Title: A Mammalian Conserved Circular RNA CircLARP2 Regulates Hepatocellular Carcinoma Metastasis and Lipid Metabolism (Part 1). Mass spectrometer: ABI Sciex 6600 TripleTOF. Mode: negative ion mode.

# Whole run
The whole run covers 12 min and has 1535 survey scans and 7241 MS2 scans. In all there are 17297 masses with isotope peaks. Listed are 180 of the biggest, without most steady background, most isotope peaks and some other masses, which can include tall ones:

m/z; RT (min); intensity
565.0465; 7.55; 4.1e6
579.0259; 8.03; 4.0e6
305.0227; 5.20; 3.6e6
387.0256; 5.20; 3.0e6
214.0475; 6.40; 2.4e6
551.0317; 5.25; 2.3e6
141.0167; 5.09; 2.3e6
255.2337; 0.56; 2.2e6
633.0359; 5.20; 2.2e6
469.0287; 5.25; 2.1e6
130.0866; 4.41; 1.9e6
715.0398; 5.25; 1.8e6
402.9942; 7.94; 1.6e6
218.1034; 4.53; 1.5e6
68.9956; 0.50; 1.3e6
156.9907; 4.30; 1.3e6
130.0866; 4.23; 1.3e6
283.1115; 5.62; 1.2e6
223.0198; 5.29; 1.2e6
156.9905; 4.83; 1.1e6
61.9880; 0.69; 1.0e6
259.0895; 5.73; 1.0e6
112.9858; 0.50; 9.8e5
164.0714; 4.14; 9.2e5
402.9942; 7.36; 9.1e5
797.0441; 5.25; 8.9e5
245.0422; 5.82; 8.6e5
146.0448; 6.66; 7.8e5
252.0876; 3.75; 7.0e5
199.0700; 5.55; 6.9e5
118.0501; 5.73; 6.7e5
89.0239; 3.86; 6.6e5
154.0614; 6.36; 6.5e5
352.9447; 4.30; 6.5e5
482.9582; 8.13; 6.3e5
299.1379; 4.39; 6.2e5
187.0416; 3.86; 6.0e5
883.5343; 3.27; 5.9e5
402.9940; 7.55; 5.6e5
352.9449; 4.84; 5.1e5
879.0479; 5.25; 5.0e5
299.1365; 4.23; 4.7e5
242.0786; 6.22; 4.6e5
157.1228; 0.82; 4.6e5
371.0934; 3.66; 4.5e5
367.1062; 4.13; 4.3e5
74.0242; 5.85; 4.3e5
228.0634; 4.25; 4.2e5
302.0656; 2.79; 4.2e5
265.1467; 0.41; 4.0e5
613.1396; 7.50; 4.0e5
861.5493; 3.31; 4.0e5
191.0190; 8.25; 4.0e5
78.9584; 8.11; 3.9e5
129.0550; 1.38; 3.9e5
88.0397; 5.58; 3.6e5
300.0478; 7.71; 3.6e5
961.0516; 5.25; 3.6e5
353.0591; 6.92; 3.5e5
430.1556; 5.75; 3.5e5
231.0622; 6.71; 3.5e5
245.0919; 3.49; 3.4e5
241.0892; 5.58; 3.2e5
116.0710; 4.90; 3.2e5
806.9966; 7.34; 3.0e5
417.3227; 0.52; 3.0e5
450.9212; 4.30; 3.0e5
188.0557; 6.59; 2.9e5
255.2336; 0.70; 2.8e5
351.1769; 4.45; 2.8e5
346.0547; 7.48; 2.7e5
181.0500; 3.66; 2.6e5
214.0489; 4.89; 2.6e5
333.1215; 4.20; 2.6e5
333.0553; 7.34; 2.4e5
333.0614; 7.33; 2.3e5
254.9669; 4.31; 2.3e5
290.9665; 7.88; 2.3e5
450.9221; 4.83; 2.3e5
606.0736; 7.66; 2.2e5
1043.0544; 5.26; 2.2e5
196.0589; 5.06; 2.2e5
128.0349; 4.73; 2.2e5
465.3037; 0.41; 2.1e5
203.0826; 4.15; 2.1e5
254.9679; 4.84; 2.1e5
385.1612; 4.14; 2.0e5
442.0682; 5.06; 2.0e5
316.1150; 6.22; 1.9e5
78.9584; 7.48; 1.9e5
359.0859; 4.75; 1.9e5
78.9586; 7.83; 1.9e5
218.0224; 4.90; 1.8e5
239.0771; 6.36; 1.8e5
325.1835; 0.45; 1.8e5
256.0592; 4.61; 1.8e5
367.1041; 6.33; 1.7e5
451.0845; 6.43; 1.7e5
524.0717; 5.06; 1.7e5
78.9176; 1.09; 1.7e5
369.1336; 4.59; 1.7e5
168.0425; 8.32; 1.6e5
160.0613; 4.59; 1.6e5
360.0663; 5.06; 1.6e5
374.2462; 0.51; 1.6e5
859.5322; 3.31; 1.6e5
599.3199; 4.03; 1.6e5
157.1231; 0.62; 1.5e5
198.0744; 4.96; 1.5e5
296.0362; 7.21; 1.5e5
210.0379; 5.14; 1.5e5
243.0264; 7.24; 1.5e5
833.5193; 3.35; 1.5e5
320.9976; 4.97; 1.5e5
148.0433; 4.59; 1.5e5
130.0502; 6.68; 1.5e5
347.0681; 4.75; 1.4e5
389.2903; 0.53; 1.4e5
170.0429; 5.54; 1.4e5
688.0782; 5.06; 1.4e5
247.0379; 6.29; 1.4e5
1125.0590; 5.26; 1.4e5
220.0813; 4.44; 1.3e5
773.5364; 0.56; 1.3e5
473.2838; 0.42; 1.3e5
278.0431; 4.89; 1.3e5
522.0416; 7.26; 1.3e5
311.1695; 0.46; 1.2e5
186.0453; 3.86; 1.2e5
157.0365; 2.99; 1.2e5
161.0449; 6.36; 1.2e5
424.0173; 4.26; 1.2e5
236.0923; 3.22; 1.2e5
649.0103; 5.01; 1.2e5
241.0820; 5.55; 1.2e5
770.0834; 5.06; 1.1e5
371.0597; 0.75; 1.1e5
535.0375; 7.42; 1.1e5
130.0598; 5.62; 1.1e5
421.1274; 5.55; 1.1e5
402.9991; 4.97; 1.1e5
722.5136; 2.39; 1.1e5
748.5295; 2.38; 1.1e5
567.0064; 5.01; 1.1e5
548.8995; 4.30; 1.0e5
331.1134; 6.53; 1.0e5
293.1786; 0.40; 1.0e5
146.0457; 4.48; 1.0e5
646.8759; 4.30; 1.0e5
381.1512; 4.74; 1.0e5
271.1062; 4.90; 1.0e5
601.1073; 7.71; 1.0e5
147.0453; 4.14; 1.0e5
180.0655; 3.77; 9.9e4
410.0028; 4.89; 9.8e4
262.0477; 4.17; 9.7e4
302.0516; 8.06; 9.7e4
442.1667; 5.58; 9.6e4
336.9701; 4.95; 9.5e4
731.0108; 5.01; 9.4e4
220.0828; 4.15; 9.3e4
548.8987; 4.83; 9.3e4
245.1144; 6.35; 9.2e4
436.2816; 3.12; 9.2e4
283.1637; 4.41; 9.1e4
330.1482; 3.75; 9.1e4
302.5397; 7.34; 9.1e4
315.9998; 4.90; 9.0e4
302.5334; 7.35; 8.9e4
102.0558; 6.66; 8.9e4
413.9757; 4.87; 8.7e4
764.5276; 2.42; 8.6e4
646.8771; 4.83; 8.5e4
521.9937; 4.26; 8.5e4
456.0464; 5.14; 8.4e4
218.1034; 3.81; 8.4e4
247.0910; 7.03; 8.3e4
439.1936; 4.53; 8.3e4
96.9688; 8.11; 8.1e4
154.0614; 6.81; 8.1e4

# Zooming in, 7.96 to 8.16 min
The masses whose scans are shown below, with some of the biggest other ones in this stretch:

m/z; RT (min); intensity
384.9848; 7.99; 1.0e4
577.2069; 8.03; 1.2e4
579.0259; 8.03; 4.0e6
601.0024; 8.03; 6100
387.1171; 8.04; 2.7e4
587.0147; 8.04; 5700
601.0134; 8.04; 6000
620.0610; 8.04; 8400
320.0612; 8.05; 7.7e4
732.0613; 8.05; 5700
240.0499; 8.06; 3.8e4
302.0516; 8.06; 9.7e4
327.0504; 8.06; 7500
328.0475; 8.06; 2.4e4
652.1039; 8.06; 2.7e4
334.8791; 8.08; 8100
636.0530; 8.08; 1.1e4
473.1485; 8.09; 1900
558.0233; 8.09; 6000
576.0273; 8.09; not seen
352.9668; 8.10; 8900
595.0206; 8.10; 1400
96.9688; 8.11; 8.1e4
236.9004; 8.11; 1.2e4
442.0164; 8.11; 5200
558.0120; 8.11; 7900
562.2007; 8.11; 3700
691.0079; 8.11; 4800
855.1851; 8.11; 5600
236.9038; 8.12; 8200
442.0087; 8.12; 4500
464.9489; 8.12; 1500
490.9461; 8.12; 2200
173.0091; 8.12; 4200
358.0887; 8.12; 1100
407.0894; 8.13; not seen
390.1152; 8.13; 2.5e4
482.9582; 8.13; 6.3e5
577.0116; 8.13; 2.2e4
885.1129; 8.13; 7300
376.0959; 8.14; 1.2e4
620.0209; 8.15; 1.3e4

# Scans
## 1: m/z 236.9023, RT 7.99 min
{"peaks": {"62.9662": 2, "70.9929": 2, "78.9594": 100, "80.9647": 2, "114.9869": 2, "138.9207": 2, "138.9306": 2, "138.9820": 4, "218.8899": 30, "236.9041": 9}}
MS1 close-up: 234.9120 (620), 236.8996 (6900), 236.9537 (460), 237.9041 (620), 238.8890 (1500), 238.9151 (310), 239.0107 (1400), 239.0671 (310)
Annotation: Likely inorganic or metal-containing ion.

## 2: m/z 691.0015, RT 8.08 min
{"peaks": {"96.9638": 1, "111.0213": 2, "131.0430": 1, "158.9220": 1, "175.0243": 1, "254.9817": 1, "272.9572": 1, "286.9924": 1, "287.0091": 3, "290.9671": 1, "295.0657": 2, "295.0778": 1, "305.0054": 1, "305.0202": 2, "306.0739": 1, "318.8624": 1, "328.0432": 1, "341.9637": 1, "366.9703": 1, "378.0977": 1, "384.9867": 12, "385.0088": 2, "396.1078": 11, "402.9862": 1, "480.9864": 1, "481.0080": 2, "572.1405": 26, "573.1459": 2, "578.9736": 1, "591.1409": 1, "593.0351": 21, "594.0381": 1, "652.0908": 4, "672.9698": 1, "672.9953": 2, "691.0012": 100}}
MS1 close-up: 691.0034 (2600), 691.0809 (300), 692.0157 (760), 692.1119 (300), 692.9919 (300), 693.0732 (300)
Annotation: Tentative composition C17H20F3N2O20P2-. This ion alone may not settle the call.

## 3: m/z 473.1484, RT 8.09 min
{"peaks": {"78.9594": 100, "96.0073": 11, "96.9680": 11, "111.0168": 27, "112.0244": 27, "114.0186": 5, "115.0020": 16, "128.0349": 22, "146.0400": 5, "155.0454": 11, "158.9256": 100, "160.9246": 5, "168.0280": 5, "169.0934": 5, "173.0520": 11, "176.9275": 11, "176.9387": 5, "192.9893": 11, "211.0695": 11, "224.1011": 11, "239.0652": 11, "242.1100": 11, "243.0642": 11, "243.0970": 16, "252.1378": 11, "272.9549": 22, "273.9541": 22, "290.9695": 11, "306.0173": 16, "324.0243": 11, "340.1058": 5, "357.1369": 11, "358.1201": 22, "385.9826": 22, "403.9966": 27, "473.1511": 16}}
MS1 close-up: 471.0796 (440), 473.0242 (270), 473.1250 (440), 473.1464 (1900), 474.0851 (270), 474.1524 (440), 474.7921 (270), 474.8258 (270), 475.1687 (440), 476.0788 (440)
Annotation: By mass alone: 128.0349 C5H6NO3-, 114.0186 C4H4NO3-. No formula scored well. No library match.

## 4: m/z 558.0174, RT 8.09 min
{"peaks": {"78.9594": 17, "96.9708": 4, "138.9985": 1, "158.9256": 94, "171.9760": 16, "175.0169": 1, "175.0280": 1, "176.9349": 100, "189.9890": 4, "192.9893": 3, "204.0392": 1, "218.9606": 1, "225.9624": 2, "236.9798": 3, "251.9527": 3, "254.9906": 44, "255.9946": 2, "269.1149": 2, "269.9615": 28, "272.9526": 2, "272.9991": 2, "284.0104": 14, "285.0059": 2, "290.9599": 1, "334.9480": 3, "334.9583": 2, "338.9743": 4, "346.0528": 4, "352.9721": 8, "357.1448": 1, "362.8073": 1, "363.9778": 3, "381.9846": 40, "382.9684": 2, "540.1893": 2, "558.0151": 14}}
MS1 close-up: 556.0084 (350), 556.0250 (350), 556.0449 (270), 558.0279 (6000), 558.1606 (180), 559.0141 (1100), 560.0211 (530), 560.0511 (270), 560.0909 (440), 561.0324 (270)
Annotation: Likely inorganic or metal-containing ion.

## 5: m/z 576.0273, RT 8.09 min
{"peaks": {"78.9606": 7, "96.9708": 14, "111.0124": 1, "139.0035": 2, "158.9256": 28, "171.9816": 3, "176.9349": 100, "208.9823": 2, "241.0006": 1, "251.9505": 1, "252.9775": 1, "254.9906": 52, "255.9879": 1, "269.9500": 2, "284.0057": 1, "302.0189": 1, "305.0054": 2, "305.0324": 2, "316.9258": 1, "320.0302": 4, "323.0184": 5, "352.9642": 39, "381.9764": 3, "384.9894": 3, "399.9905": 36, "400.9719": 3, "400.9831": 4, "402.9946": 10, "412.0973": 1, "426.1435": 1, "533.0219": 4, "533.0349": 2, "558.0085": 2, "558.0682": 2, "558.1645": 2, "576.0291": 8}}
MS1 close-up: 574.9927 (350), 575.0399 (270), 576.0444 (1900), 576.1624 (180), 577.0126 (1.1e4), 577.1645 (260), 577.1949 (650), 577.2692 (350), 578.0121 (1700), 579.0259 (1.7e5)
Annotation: Likely inorganic or metal-containing ion.

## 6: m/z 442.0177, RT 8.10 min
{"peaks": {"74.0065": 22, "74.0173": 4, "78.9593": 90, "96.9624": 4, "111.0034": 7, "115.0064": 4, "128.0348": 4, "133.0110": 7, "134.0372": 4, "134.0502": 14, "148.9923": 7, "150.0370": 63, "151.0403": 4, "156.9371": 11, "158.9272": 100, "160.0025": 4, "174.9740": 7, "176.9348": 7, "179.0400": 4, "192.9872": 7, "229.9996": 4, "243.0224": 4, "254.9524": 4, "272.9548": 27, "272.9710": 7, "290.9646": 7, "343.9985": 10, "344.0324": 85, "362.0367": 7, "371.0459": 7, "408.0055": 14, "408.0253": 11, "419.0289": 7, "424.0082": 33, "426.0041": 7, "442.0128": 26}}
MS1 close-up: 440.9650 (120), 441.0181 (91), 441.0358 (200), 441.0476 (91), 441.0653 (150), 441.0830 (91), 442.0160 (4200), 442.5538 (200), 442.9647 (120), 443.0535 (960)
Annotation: Likely Guanosine diphosphate, Nc1nc(=O)c2ncn(C3OC(COP(=O)(O)OP(=O)(O)O)C(O)C3O)c2[nH]1 (C10H15N5O11P2, [M-H]-).

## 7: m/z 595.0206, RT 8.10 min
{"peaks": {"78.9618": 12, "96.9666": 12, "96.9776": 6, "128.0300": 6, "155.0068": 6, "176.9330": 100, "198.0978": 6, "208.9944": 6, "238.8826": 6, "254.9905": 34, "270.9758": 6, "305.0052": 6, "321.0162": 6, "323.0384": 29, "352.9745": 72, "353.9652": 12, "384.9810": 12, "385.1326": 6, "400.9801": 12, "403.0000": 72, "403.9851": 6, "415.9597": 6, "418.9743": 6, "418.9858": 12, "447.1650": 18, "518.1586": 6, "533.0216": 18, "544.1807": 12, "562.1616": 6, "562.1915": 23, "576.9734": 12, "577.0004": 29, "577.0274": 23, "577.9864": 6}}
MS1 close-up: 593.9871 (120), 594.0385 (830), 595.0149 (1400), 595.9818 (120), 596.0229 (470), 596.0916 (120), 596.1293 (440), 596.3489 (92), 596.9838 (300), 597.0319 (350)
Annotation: Tentative composition C15H21N2O19P2-. This ion alone may not settle the call.

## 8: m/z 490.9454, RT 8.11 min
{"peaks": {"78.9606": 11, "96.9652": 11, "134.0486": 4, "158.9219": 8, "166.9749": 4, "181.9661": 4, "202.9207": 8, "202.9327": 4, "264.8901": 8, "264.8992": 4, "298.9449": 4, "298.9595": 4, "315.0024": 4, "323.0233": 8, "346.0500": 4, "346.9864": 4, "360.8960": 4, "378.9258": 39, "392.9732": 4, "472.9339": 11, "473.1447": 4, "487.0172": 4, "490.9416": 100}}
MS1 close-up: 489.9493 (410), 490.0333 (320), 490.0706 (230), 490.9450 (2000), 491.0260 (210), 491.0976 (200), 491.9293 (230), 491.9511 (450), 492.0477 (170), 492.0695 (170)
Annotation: Likely inorganic or metal-containing ion.

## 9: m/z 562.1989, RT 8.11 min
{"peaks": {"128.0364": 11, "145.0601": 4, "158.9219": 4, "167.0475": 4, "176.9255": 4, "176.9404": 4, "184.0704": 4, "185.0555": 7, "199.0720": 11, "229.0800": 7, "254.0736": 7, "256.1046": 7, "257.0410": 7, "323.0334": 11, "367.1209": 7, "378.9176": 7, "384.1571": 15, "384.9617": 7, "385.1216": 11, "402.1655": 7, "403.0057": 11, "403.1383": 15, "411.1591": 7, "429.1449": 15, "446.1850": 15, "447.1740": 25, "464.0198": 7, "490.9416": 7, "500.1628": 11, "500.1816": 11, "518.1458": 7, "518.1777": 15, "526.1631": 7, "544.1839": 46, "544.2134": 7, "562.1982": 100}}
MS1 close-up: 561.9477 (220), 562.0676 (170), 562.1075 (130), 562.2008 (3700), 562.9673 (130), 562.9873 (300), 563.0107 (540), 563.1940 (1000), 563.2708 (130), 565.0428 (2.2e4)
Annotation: Candidate ion formulas, none certain: C33H28N3O6-, score 0.23. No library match.

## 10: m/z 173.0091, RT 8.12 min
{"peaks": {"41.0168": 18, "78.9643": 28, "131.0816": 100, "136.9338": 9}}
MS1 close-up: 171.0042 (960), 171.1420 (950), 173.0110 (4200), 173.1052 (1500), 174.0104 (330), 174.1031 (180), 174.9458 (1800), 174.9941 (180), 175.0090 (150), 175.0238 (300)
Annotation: Ion formula C6H5O6-; adduct and structure open. This ion alone may not settle the call. Much of the strong signal is not assigned to this ion.

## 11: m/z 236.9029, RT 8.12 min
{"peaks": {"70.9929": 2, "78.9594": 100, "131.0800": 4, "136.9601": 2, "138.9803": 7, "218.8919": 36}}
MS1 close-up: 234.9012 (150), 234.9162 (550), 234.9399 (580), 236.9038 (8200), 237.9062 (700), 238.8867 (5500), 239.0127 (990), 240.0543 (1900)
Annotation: Likely inorganic or metal-containing ion.

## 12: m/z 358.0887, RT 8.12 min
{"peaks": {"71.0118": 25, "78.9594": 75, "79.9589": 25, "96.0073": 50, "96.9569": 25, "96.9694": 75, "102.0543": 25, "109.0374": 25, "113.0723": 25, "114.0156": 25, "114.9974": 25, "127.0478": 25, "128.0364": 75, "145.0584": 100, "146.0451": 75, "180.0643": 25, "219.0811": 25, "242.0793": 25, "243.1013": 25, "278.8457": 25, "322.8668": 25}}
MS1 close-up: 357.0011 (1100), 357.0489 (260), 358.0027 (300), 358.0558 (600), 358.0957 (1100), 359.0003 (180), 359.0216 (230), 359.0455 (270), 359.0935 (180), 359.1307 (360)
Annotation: Ion formula C13H16N3O9-; adduct and structure open. This ion alone may not settle the call.

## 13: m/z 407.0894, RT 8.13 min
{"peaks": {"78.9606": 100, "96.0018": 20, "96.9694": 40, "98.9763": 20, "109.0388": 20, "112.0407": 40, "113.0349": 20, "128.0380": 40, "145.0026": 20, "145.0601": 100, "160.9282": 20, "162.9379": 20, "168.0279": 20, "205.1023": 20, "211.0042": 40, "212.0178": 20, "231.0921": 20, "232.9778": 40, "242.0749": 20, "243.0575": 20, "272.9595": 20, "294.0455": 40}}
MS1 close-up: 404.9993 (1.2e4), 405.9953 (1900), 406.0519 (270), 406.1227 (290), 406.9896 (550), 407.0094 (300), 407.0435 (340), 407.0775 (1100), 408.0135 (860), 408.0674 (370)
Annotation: By mass alone: 113.0349 C4H5N2O2-, 112.0407 C5H6NO2-. No formula scored well. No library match.

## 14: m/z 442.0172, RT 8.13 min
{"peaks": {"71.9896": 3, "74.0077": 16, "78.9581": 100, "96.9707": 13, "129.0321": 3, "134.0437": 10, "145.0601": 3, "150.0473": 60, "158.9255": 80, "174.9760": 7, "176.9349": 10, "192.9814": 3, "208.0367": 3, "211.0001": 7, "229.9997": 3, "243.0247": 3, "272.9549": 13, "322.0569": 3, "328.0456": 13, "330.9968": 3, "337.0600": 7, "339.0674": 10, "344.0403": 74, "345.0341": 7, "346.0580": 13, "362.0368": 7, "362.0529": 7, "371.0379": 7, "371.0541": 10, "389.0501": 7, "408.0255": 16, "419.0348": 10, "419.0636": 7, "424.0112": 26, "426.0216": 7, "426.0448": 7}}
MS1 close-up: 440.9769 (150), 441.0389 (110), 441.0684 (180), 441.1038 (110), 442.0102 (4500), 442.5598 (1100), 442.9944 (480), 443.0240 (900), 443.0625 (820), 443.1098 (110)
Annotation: [M-H]- of C10H15N5O11P2; a weak lead is Guanosine diphosphate, Nc1nc(=O)c2ncn(C3OC(COP(=O)(O)OP(=O)(O)O)C(O)C3O)c2[nH]1 or something close to it.
Ranked candidates for C10H15N5O11P2 [M-H]-: Guanosine diphosphate, Nc1nc(=O)c2ncn(C3OC(COP(=O)(O)OP(=O)(O)O)C(O)C3O)c2[nH]1: 0.16; something else: 0.84
Assigned peaks: 362.0529 C10H13N5O8P- loss of HPO3; 346.0580 C10H13N5O7P- loss of HO4P; 344.0403 C10H11N5O7P- loss of H3PO4; 96.9707 H2O4P-; 78.9581 O3P-

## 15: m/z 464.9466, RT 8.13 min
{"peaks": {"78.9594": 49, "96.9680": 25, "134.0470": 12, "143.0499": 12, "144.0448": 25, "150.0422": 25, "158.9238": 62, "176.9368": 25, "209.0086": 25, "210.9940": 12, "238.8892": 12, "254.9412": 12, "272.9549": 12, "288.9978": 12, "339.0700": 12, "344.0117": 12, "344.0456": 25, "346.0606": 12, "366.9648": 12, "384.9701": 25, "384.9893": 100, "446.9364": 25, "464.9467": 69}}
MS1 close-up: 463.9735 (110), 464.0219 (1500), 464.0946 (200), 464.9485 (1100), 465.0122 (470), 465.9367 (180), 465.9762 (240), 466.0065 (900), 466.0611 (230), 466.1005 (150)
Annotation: Neutral losses: H2O to 446.9364, SO3 to 384.9893. No formula scored well. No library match.

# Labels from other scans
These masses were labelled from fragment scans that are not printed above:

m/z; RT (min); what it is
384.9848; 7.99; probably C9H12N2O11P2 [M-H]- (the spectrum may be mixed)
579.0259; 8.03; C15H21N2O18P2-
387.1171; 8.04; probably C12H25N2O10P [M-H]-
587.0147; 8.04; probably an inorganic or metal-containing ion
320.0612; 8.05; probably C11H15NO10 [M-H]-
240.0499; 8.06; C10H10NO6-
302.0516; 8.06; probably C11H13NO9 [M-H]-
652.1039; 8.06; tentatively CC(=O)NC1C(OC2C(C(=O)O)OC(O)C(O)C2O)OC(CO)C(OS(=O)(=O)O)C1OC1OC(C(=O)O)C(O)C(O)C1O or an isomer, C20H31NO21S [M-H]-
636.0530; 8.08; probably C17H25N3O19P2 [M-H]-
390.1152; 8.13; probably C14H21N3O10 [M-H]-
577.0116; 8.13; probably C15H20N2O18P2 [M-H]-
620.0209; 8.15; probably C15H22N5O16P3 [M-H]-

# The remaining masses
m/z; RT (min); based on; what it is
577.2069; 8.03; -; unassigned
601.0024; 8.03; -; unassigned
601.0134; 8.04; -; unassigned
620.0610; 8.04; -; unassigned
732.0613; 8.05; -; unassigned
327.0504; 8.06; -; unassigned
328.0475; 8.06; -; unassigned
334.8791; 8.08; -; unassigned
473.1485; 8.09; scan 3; unassigned
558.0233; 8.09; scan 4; probably an inorganic or metal-containing ion
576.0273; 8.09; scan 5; probably an inorganic or metal-containing ion (not in the survey scan, so doubtful)
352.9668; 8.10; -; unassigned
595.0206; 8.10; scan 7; tentatively C15H21N2O19P2-
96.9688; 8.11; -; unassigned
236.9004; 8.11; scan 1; probably an inorganic or metal-containing ion
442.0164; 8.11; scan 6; likely Guanosine diphosphate, C10H15N5O11P2 [M-H]-
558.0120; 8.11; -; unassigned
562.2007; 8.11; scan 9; unassigned
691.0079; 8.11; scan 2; tentatively C17H20F3N2O20P2-
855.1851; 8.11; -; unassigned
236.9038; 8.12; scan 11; probably an inorganic or metal-containing ion
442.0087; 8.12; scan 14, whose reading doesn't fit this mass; unassigned
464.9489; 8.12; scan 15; unassigned
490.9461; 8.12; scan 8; probably an inorganic or metal-containing ion
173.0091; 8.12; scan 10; probably C6H5O6- (the spectrum may be mixed)
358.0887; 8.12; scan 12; probably C13H16N3O9-
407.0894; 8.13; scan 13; unassigned
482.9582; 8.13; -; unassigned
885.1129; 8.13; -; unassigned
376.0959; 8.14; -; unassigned